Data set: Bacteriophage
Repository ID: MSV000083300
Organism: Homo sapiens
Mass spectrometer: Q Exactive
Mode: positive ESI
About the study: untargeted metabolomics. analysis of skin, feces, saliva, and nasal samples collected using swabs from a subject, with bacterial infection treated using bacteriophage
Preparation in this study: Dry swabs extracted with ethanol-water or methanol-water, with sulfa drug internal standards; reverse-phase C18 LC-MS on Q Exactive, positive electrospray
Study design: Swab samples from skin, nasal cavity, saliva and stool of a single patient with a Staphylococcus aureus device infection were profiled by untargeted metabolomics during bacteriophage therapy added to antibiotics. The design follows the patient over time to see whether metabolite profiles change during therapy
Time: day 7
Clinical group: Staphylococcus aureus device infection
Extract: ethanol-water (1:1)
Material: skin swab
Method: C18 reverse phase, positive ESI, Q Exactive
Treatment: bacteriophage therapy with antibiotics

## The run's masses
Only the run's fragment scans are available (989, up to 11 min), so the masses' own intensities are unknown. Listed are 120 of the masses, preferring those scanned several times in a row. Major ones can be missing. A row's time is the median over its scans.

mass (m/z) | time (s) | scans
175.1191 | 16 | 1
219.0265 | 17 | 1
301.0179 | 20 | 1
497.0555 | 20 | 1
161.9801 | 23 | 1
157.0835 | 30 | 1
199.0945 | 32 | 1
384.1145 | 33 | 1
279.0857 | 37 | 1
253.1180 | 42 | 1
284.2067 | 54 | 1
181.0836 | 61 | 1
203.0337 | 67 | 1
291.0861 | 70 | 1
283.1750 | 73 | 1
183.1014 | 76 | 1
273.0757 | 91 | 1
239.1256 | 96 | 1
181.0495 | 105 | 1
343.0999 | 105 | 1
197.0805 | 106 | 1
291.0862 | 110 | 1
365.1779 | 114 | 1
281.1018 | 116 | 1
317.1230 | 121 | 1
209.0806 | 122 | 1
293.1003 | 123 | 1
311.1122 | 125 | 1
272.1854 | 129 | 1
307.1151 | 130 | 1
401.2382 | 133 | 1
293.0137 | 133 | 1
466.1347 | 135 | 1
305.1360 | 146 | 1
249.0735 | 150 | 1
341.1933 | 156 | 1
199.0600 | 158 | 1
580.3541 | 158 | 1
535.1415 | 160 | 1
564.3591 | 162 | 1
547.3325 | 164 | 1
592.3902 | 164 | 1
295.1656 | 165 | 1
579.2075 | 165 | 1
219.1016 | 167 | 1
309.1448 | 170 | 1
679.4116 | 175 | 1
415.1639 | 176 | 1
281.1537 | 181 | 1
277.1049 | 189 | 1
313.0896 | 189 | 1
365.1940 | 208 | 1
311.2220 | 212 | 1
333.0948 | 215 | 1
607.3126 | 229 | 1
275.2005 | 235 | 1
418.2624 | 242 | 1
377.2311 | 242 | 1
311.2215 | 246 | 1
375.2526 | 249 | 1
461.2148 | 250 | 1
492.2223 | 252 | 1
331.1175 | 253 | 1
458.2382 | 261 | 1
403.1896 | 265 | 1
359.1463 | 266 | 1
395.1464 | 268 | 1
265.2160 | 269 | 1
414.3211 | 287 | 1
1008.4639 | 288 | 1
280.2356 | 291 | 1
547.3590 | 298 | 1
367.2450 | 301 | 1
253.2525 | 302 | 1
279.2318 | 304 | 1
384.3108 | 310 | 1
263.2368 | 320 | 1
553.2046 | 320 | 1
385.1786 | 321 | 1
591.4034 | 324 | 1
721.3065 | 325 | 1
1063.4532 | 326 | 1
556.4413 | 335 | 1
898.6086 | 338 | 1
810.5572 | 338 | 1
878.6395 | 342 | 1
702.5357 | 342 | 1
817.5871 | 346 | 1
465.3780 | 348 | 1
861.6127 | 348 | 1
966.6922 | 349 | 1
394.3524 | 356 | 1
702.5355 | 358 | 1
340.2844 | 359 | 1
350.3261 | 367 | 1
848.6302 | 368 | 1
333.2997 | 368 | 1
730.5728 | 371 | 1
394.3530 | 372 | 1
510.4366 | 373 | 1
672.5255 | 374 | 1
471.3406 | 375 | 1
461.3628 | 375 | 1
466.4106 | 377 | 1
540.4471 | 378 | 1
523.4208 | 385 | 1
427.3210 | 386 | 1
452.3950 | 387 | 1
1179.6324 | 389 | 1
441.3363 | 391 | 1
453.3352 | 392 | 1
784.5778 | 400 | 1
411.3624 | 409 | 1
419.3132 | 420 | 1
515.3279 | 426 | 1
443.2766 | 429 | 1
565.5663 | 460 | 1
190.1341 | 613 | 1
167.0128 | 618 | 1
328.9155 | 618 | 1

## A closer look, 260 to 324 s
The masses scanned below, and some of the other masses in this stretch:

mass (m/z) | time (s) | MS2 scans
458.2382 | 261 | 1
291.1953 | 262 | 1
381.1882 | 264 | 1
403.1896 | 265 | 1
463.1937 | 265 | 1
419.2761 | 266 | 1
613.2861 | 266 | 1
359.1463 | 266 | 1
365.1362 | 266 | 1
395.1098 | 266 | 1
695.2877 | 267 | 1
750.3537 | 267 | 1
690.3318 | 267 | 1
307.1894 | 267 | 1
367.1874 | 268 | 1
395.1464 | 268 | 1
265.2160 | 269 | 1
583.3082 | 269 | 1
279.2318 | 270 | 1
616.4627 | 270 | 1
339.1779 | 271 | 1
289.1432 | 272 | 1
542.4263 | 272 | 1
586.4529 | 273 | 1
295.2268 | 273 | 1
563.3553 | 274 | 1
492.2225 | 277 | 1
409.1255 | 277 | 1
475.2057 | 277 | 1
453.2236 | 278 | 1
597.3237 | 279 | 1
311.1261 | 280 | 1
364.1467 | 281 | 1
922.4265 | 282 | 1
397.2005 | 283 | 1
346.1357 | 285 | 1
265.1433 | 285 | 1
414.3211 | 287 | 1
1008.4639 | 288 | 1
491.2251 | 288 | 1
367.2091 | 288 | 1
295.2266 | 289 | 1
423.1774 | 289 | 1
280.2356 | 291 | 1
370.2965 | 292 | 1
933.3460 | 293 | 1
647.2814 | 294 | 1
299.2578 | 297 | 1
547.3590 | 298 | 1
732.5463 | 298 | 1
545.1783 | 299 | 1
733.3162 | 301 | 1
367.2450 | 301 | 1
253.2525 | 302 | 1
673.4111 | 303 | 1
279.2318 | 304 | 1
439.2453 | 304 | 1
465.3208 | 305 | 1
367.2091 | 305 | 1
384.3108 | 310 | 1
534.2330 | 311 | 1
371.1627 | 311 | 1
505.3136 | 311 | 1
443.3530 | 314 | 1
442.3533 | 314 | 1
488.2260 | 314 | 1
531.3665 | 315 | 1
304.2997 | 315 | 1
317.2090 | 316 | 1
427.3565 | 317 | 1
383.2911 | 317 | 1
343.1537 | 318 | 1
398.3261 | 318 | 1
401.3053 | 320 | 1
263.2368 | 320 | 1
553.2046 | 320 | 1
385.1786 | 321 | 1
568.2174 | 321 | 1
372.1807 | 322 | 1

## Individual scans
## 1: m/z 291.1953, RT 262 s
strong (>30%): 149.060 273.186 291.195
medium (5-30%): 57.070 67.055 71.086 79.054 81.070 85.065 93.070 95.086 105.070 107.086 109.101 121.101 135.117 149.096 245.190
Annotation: Ion formula C18H27O3+; adduct and structure open. Confidence 1.00.
Peaks: 57.070: C4H9+; 67.055: C5H7+; 71.086: C5H11+; 79.054: C6H7+; 81.070: C6H9+; 85.065: C5H9O+; 93.070: C7H9+; 95.086: C7H11+; 105.070: C8H9+; 107.086: C8H11+; 109.101: C8H13+; 121.101: C9H13+; 135.117: C10H15+; 149.060: C9H9O2+; 149.096: C10H13O+; 245.190: C17H25O+ (CH2O2 lost); 291.195: precursor

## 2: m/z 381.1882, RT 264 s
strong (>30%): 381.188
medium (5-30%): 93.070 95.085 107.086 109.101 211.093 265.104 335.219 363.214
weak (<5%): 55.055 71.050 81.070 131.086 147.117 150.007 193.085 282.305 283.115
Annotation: Best ion formula, uncertain: C18H30NaO7+. Confidence 0.55.
Peaks: 55.055: C4H7+; 71.050: C4H7O+; 81.070: C6H9+; 93.070: C7H9+; 95.085: C7H11+; 107.086: C8H11+; 109.101: C8H13+; 131.086: C10H11+; 147.117: C11H15+; 211.093: C9H16NaO4+; 283.115: C12H20NaO6+ (C6H10O lost); 381.188: precursor

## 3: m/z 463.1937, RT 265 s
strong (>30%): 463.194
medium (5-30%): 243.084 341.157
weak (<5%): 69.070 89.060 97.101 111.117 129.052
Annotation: Best ion formula, uncertain: C22H32NaO9+. Confidence 0.76.
Peaks: 69.070: C5H9+; 89.060: C4H9O2+; 97.101: C7H13+; 111.117: C8H15+; 129.052: C4H10NaO3+; 243.084: C9H16NaO6+; 341.157: C15H26NaO7+; 463.194: precursor

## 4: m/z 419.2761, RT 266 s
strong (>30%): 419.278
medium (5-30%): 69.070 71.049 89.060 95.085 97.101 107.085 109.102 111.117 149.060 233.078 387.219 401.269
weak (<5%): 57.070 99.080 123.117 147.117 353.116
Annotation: Likely formula C23H40O5 ([M+Na]+, ion C23H40NaO5+). This scan alone may not settle the call. Confidence 0.86.
Ranked candidates for C23H40O5 [M+Na]+: CC1CCC2C3(C)COC(C)(C)OC3CCC2(C)C12CCC(CO)(CCO)O2 0.28; CC1(C)OCC(C2(C)CCC3C4(C)CCCC(C)(C)C4C(O)C(O)C3(C)O2)O1 0.04; none of these 0.68
Peaks: 57.070: C4H9+; 69.070: C5H9+; 71.049: C4H7O+; 95.085: C7H11+; 97.101: C7H13+; 99.080: C6H11O+; 107.085: C8H11+; 109.102: C8H13+; 111.117: C8H15+; 123.117: C9H15+; 147.117: C11H15+; 149.060: C9H9O2+; 233.078: C11H14NaO4+; 419.278: precursor

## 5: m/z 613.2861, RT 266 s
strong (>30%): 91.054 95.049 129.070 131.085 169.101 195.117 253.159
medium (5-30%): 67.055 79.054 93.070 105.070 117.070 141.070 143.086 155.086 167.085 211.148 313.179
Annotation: Ranked ion formulas (unconfirmed): C30H45O13+ 0.66. The first would be C30H44O13 as [M+H]+. If C30H45O13+: fragment formulas: 313.179 C20H25O3+, 253.159 C18H21O+, 211.148 C16H19+, 195.117 C15H15+, 169.101 C13H13+, 167.085 C13H11+, 155.086 C12H11+, 143.086 C11H11+, 141.070 C11H9+, 131.085 C10H11+, 129.070 C10H9+, 117.070 C9H9+, 105.070 C8H9+, 95.049 C6H7O+, 93.070 C7H9+, 91.054 C7H7+, 79.054 C6H7+, 67.055 C5H7+. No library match.

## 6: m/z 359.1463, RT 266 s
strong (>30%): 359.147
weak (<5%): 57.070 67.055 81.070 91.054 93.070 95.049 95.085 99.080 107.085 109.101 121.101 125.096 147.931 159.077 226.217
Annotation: Best ion formula, uncertain: C18H24NaO6+. Confidence 0.63.
Peaks: 57.070: C4H9+; 67.055: C5H7+; 81.070: C6H9+; 91.054: C7H7+; 93.070: C7H9+; 95.049: C6H7O+; 95.085: C7H11+; 99.080: C6H11O+; 107.085: C8H11+; 109.101: C8H13+; 121.101: C9H13+; 125.096: C8H13O+; 159.077: C9H12NaO+; 359.147: precursor

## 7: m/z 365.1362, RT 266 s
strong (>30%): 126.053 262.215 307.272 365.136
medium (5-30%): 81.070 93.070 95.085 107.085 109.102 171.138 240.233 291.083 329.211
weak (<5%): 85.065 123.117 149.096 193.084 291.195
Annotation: Best ion formula, uncertain: C20H22NaO5+. This scan alone may not settle the call.

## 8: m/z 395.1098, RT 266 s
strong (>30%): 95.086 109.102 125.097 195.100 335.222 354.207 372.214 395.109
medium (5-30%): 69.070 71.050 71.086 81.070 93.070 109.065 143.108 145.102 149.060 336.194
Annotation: Best ion formula, uncertain: C20H20NaO7+. Confidence 0.74.
Peaks: 69.070: C5H9+; 71.050: C4H7O+; 71.086: C5H11+; 81.070: C6H9+; 93.070: C7H9+; 95.086: C7H11+; 109.065: C7H9O+; 109.102: C8H13+; 125.097: C8H13O+; 143.108: C8H15O2+; 145.102: C11H13+; 149.060: C9H9O2+; 395.109: precursor

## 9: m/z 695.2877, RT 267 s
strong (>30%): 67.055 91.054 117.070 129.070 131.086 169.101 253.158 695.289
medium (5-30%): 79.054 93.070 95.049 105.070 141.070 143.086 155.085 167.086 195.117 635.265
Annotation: Likely formula C32H48O15 ([M+Na]+, ion C32H48NaO15+). Another ion of the same compound would help confirm this. Confidence 0.76.
Peaks: 67.055: C5H7+; 79.054: C6H7+; 91.054: C7H7+; 93.070: C7H9+; 95.049: C6H7O+; 105.070: C8H9+; 117.070: C9H9+; 129.070: C10H9+; 131.086: C10H11+; 141.070: C11H9+; 143.086: C11H11+; 155.085: C12H11+; 167.086: C13H11+; 169.101: C13H13+; 195.117: C15H15+; 253.158: C18H21O+; 695.289: precursor

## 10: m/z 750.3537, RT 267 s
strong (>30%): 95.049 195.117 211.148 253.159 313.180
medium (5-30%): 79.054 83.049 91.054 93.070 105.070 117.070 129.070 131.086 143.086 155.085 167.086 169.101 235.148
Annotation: Likely formula C34H52O17 ([M+NH4]+, ion C34H56NO17+). Confidence 0.75.
Peaks: 79.054: C6H7+; 83.049: C5H7O+; 91.054: C7H7+; 93.070: C7H9+; 95.049: C6H7O+; 105.070: C8H9+; 117.070: C9H9+; 129.070: C10H9+; 131.086: C10H11+; 143.086: C11H11+; 155.085: C12H11+; 167.086: C13H11+; 169.101: C13H13+; 195.117: C15H15+; 211.148: C16H19+; 235.148: C18H19+; 253.159: C18H21O+; 313.180: C20H25O3+

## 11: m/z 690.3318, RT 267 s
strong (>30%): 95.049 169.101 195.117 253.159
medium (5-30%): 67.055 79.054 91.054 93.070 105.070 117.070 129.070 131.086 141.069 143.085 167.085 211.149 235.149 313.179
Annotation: Comes out with scan 9, and together they fit one molecule, C32H48O15, as [M+Na]+ there and [M+NH4]+ here. So this ion is probably C32H52NO15+.
Peaks: 67.055: C5H7+; 79.054: C6H7+; 91.054: C7H7+; 93.070: C7H9+; 95.049: C6H7O+; 105.070: C8H9+; 117.070: C9H9+; 129.070: C10H9+; 131.086: C10H11+; 141.069: C11H9+; 143.085: C11H11+; 167.085: C13H11+; 169.101: C13H13+; 195.117: C15H15+; 211.149: C16H19+; 235.149: C18H19+; 253.159: C18H21O+; 313.179: C20H25O3+

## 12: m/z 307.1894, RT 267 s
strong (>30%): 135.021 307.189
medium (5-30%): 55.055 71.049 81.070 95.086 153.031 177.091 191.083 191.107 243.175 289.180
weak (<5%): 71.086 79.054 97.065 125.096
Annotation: Small ions: 95.086 C7H11+, 81.070 C6H9+, 71.049 C4H7O+, 55.055 C4H7+. Formula: undetermined. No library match.

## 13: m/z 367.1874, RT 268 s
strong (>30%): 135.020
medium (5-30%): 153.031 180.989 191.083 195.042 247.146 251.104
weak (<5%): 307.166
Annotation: Likely formula C16H31O7P ([M+H]+, ion C16H32O7P+). Another ion of the same compound would help confirm this. Confidence 0.85.
Peaks: 135.020: C4H8O3P+; 153.031: C4H10O4P+; 180.989: C4H6O6P+; 191.083: C8H16O3P+; 195.042: C6H12O5P+; 247.146: C12H24O3P+; 251.104: C10H20O5P+; 307.166: C14H28O5P+ (C2H4O2 lost)

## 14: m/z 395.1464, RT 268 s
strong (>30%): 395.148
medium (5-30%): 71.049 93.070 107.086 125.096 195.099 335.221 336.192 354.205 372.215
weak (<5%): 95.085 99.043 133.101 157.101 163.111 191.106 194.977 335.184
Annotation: Likely formula C21H24O6 ([M+Na]+, ion C21H24NaO6+). Confidence 0.76.
Peaks: 71.049: C4H7O+; 93.070: C7H9+; 95.085: C7H11+; 99.043: C5H7O2+; 107.086: C8H11+; 125.096: C8H13O+; 133.101: C10H13+; 157.101: C12H13+; 163.111: C11H15O+; 191.106: C12H15O2+; 195.099: C9H16NaO3+; 395.148: precursor

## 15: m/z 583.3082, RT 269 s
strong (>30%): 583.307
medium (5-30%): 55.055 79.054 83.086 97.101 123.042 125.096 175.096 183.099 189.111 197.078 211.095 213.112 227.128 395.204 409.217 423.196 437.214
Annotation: Best ion formula, uncertain: C28H48NaO11+. Confidence 0.57.
Peaks: 55.055: C4H7+; 79.054: C6H7+; 83.086: C6H11+; 97.101: C7H13+; 123.042: C5H8NaO2+; 125.096: C8H13O+; 175.096: C8H15O4+; 183.099: C8H16NaO3+; 189.111: C9H17O4+; 197.078: C8H14NaO4+; 211.095: C9H16NaO4+; 213.112: C11H17O4+; 227.128: C12H19O4+; 395.204: C19H32NaO7+; 437.214: C21H34NaO8+; 583.307: precursor

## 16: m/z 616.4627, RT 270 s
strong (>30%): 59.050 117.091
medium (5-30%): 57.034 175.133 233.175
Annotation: Likely PPG (10), CC(O)COC(C)COC(C)COC(C)COC(C)COC(C)COC(C)COC(C)COC(C)COC(C)CO (C30H62O11, [M+NH4]+). Confidence 0.81. Class: Organooxygen compounds.
Ranked candidates for C30H62O11 [M+NH4]+: PPG (10), CC(O)COC(C)COC(C)COC(C)COC(C)COC(C)COC(C)COC(C)COC(C)COC(C)CO 0.81; CC(O)COC(C)COC(C)COC(C)COC(C)COCC(C)OCC(C)OCC(C)OCC(C)OCC(C)O 0.06; none of these 0.13
Peaks: 57.034: C3H5O+; 59.050: C3H7O+; 117.091: C6H13O2+; 175.133: C9H19O3+; 233.175: C12H25O4+

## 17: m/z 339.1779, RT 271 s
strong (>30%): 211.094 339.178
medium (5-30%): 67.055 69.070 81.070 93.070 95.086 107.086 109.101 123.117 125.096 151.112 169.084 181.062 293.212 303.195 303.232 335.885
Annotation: Best ion formula, uncertain: C16H28NaO6+. Confidence 0.79.
Peaks: 67.055: C5H7+; 69.070: C5H9+; 81.070: C6H9+; 93.070: C7H9+; 95.086: C7H11+; 107.086: C8H11+; 109.101: C8H13+; 123.117: C9H15+; 125.096: C8H13O+; 151.112: C10H15O+; 169.084: C7H14NaO3+; 211.094: C9H16NaO4+; 339.178: precursor

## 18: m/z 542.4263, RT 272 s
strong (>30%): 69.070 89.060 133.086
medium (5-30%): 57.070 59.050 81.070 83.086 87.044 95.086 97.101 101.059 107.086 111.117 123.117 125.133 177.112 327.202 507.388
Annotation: Likely formula C27H56O9 ([M+NH4]+, ion C27H60NO9+). Confidence 0.97. Class: Organooxygen compounds.
Ranked candidates for C27H56O9 [M+NH4]+: CCCCCCCCCCCC(O)COCCOCCOCCOCCOCCOCCOCCO (in silico) 0.09; CCCCCCCCCCCCOCOCCOCCOCCOCCOCCOCCOCCO 0.05; none of these 0.86
Peaks: 57.070: C4H9+; 59.050: C3H7O+; 69.070: C5H9+; 81.070: C6H9+; 83.086: C6H11+; 87.044: C4H7O2+; 89.060: C4H9O2+; 95.086: C7H11+; 97.101: C7H13+; 101.059: C5H9O2+; 107.086: C8H11+; 111.117: C8H15+; 123.117: C9H15+; 125.133: C9H17+; 133.086: C6H13O3+; 177.112: C8H17O4+; 327.202: C14H31O8+; 507.388: C27H55O8+ (H2O + NH3 lost)

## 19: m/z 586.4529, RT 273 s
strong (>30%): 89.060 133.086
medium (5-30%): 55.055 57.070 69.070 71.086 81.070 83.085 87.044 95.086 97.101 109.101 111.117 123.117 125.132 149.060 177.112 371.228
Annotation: Likely formula C29H60O10 ([M+NH4]+, ion C29H64NO10+). Confidence 0.98.
Ranked candidates for C29H60O10 [M+NH4]+: CCCCCCCCCCCC(O)COCCOCCOCCOCCOCCOCCOCCOCCO (in silico) 0.11; CCCCCCCCCCCOCCOCCOCCOCCOCCOCCOCCOCCOCCO 0.05; none of these 0.84
Peaks: 55.055: C4H7+; 57.070: C4H9+; 69.070: C5H9+; 71.086: C5H11+; 81.070: C6H9+; 83.085: C6H11+; 87.044: C4H7O2+; 89.060: C4H9O2+; 95.086: C7H11+; 97.101: C7H13+; 109.101: C8H13+; 111.117: C8H15+; 123.117: C9H15+; 125.132: C9H17+; 133.086: C6H13O3+; 149.060: C9H9O2+; 177.112: C8H17O4+; 371.228: C16H35O9+

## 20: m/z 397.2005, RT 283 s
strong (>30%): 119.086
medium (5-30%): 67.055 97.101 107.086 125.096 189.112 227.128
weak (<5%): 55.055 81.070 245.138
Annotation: Ranked ion formulas (unconfirmed): C24H29O5+ 0.88; C16H33N2O7S+ 0.09. If C24H29O5+: fragment formulas: 245.138 C12H21O5+, 227.128 C12H19O4+, 189.112 C9H17O4+, 125.096 C8H13O+, 119.086 C9H11+, 107.086 C8H11+, 97.101 C7H13+, 81.070 C6H9+, 67.055 C5H7+, 55.055 C4H7+. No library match.

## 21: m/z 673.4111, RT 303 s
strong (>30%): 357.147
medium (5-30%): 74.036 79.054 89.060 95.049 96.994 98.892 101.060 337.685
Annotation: Small ions: 101.060 C5H9O2+, 95.049 C6H7O+, 89.060 C4H9O2+, 79.054 C6H7+. Ranked ion formulas (unconfirmed): C42H57O7+ 0.18; C30H61N2O14+ 0.13. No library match.

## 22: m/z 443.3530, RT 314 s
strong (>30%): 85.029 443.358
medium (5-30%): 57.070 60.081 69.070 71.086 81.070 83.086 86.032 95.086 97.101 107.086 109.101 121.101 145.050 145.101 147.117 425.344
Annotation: Small ions: 147.117 C11H15+, 145.101 C11H13+, 145.050 C6H9O4+, 121.101 C9H13+, 109.101 C8H13+, 107.086 C8H11+, 97.101 C7H13+, 95.086 C7H11+, 85.029 C4H5O2+, 83.086 C6H11+, 81.070 C6H9+, 71.086 C5H11+, 69.070 C5H9+, 60.081 C3H10N+, 57.070 C4H9+. Formula: undetermined. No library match.

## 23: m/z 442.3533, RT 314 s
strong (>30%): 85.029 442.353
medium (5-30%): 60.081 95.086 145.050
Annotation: [M+H]+ of CAR 18:1;O, C25H47NO5 (rule-based lipid annotation).
Peaks: 60.081: C3H10N+; 85.029: C4H5O2+; 95.086: C7H11+; 145.050: C6H9O4+; 442.353: precursor

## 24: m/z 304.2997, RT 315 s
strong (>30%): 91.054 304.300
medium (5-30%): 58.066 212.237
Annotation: Ion formula C21H38N+; adduct and structure open. Confidence 1.00. Class: Benzene and substituted derivatives.
Peaks: 58.066: C3H8N+; 91.054: C7H7+; 212.237: C14H30N+ (C7H8 lost); 304.300: precursor

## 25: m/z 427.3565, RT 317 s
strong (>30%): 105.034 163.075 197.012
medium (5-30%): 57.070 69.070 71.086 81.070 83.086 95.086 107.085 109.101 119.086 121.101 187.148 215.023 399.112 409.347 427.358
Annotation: Best ion formula, uncertain: C29H47O2+. Confidence 0.53.
Peaks: 57.070: C4H9+; 69.070: C5H9+; 71.086: C5H11+; 81.070: C6H9+; 83.086: C6H11+; 95.086: C7H11+; 105.034: C7H5O+; 107.085: C8H11+; 109.101: C8H13+; 119.086: C9H11+; 121.101: C9H13+; 163.075: C10H11O2+; 187.148: C14H19+; 409.347: C29H45O+ (H2O lost); 427.358: precursor

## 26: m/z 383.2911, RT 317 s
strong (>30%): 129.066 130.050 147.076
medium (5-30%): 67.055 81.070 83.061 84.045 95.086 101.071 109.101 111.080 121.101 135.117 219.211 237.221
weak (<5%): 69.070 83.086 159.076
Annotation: Ion formula C21H39N2O4+; adduct and structure open. Confidence 1.00. Class: Carboxylic acids and derivatives.
Peaks: 67.055: C5H7+; 69.070: C5H9+; 81.070: C6H9+; 83.061: C4H7N2+; 83.086: C6H11+; 84.045: C4H6NO+; 95.086: C7H11+; 101.071: C4H9N2O+; 109.101: C8H13+; 111.080: C7H11O+; 121.101: C9H13+; 129.066: C5H9N2O2+; 130.050: C5H8NO3+; 135.117: C10H15+; 147.076: C5H11N2O3+; 159.076: C6H11N2O3+; 219.211: C16H27+; 237.221: C16H29O+

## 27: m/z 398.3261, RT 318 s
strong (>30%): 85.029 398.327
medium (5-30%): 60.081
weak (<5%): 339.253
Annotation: Ion formula C23H44NO4+; adduct and structure open. Confidence 1.00. Class: Fatty Acyls.
Peaks: 60.081: C3H10N+; 85.029: C4H5O2+; 339.253: C20H35O4+ (C3H9N lost); 398.327: precursor

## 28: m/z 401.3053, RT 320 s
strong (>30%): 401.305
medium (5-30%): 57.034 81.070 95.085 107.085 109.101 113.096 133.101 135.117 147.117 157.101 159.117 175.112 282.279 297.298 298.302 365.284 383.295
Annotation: Ion formula C26H41O3+; adduct and structure open. Confidence 1.00. Class: Steroids and steroid derivatives.
Ranked candidates for C26H40O3 [M+H]+: CCC(=O)CCC(C)C1CCC2C3CCC4=CC(=O)CCC4(C)C3(O)CCC12C 0.07; CCC(=O)CCC(C)C1CCC2C3C(=O)C=C4CC(O)CCC4(C)C3CCC12C (in silico) 0.06; none of these 0.87
Peaks: 57.034: C3H5O+; 81.070: C6H9+; 95.085: C7H11+; 107.085: C8H11+; 109.101: C8H13+; 113.096: C7H13O+; 133.101: C10H13+; 135.117: C10H15+; 147.117: C11H15+; 157.101: C12H13+; 159.117: C12H15+; 175.112: C12H15O+; 365.284: C26H37O+ (2 H2O lost); 383.295: C26H39O2+ (H2O lost); 401.305: precursor

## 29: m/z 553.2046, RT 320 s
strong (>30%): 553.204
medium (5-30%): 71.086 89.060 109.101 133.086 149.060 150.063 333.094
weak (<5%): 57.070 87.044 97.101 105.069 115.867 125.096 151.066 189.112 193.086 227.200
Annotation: Likely formula C28H34O10 ([M+Na]+, ion C28H34NaO10+). Confidence 0.90. Class: Benzene and substituted derivatives. Another ion of the same compound would help confirm this.
Peaks: 57.070: C4H9+; 71.086: C5H11+; 87.044: C4H7O2+; 89.060: C4H9O2+; 97.101: C7H13+; 105.069: C8H9+; 109.101: C8H13+; 125.096: C8H13O+; 133.086: C6H13O3+; 149.060: C9H9O2+; 189.112: C9H17O4+; 193.086: C11H13O3+; 227.200: C14H27O2+; 333.094: C15H18NaO7+; 553.204: precursor

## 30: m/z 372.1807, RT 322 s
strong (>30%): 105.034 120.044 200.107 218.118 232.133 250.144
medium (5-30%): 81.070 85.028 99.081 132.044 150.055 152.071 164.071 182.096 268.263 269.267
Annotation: Ion formula C21H26NO5+; adduct and structure open. Confidence 0.98. Class: Benzene and substituted derivatives.
Peaks: 81.070: C6H9+; 85.028: C4H5O2+; 99.081: C6H11O+; 105.034: C7H5O+; 120.044: C7H6NO+; 132.044: C8H6NO+; 150.055: C8H8NO2+; 152.071: C8H10NO2+; 164.071: C9H10NO2+; 182.096: C13H12N+; 200.107: C13H14NO+; 218.118: C13H16NO2+; 232.133: C14H18NO2+; 250.144: C14H20NO3+

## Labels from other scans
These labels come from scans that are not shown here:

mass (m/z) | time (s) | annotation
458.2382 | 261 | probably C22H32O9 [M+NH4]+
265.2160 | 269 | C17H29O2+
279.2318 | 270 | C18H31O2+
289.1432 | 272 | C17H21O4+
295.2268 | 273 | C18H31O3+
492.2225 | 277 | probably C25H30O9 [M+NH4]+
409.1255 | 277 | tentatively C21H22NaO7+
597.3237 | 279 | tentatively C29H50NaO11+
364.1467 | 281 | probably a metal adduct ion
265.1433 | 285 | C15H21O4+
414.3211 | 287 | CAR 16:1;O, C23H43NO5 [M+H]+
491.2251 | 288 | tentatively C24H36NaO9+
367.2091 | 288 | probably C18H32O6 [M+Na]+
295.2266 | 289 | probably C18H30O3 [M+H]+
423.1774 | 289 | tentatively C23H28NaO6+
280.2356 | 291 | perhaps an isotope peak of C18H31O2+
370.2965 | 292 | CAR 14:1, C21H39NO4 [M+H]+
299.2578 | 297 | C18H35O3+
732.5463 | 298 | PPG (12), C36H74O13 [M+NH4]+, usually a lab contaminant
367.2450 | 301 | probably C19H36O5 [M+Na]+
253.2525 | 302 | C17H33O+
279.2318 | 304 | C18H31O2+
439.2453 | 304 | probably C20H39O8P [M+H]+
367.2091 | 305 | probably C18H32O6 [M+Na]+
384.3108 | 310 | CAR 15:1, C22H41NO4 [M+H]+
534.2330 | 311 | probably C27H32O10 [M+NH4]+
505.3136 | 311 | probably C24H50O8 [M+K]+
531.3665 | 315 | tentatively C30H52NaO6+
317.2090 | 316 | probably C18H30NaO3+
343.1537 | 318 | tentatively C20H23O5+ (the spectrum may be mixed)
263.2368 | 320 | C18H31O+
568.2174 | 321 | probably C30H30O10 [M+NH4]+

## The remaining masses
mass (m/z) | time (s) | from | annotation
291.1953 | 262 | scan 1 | C18H27O3+
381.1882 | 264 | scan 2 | tentatively C18H30NaO7+
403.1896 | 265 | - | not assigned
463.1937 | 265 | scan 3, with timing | probably [M+Na]+ of the molecule that gives 458.2382 (C22H32O9)
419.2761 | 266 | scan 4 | probably C23H40O5 [M+Na]+
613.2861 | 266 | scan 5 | not assigned
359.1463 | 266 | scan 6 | tentatively C18H24NaO6+
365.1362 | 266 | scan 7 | tentatively C20H22NaO5+
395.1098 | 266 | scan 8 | tentatively C20H20NaO7+
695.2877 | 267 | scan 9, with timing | probably [M+Na]+ of the molecule that gives 690.3318 (C32H48O15)
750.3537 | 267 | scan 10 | probably C34H52O17 [M+NH4]+
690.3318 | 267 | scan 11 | probably C32H48O15 [M+NH4]+
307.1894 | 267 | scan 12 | not assigned
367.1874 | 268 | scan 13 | probably C16H31O7P [M+H]+
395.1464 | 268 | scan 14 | probably C21H24O6 [M+Na]+
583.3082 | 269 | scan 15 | tentatively C28H48NaO11+
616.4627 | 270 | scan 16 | likely PPG (10), C30H62O11 [M+NH4]+, usually a lab contaminant
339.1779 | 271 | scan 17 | tentatively C16H28NaO6+
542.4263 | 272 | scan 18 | probably C27H56O9 [M+NH4]+
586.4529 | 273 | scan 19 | probably C29H60O10 [M+NH4]+
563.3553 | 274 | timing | probably [M+K]+ of the molecule that gives 542.4263 (C27H56O9)
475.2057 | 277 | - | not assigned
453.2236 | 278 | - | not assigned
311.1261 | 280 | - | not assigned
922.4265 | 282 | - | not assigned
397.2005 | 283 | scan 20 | not assigned
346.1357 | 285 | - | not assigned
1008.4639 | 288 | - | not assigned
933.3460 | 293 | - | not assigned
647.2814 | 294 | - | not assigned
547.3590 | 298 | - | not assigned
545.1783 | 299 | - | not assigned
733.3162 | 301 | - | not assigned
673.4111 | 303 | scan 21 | not assigned
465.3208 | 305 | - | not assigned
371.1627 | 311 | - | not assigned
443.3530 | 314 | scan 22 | not assigned
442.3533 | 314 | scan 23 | CAR 18:1;O, C25H47NO5 [M+H]+
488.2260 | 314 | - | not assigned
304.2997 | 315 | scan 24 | C21H38N+
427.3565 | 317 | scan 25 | tentatively C29H47O2+
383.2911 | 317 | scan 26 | C21H39N2O4+
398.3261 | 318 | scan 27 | C23H44NO4+
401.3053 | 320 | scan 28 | C26H41O3+
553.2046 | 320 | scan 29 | probably C28H34O10 [M+Na]+
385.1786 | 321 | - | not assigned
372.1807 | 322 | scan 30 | C21H26NO5+

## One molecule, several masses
- At 261 s, 2 masses probably come from one molecule, C22H32O9: 458.2382 [M+NH4]+ and 463.1937 [M+Na]+.
- At 267 s, 2 masses probably come from one molecule, C32H48O15: 690.3318 [M+NH4]+ and 695.2877 [M+Na]+.
- At 272 s, 2 masses probably come from one molecule, C27H56O9: 542.4263 [M+NH4]+ and 563.3553 [M+K]+.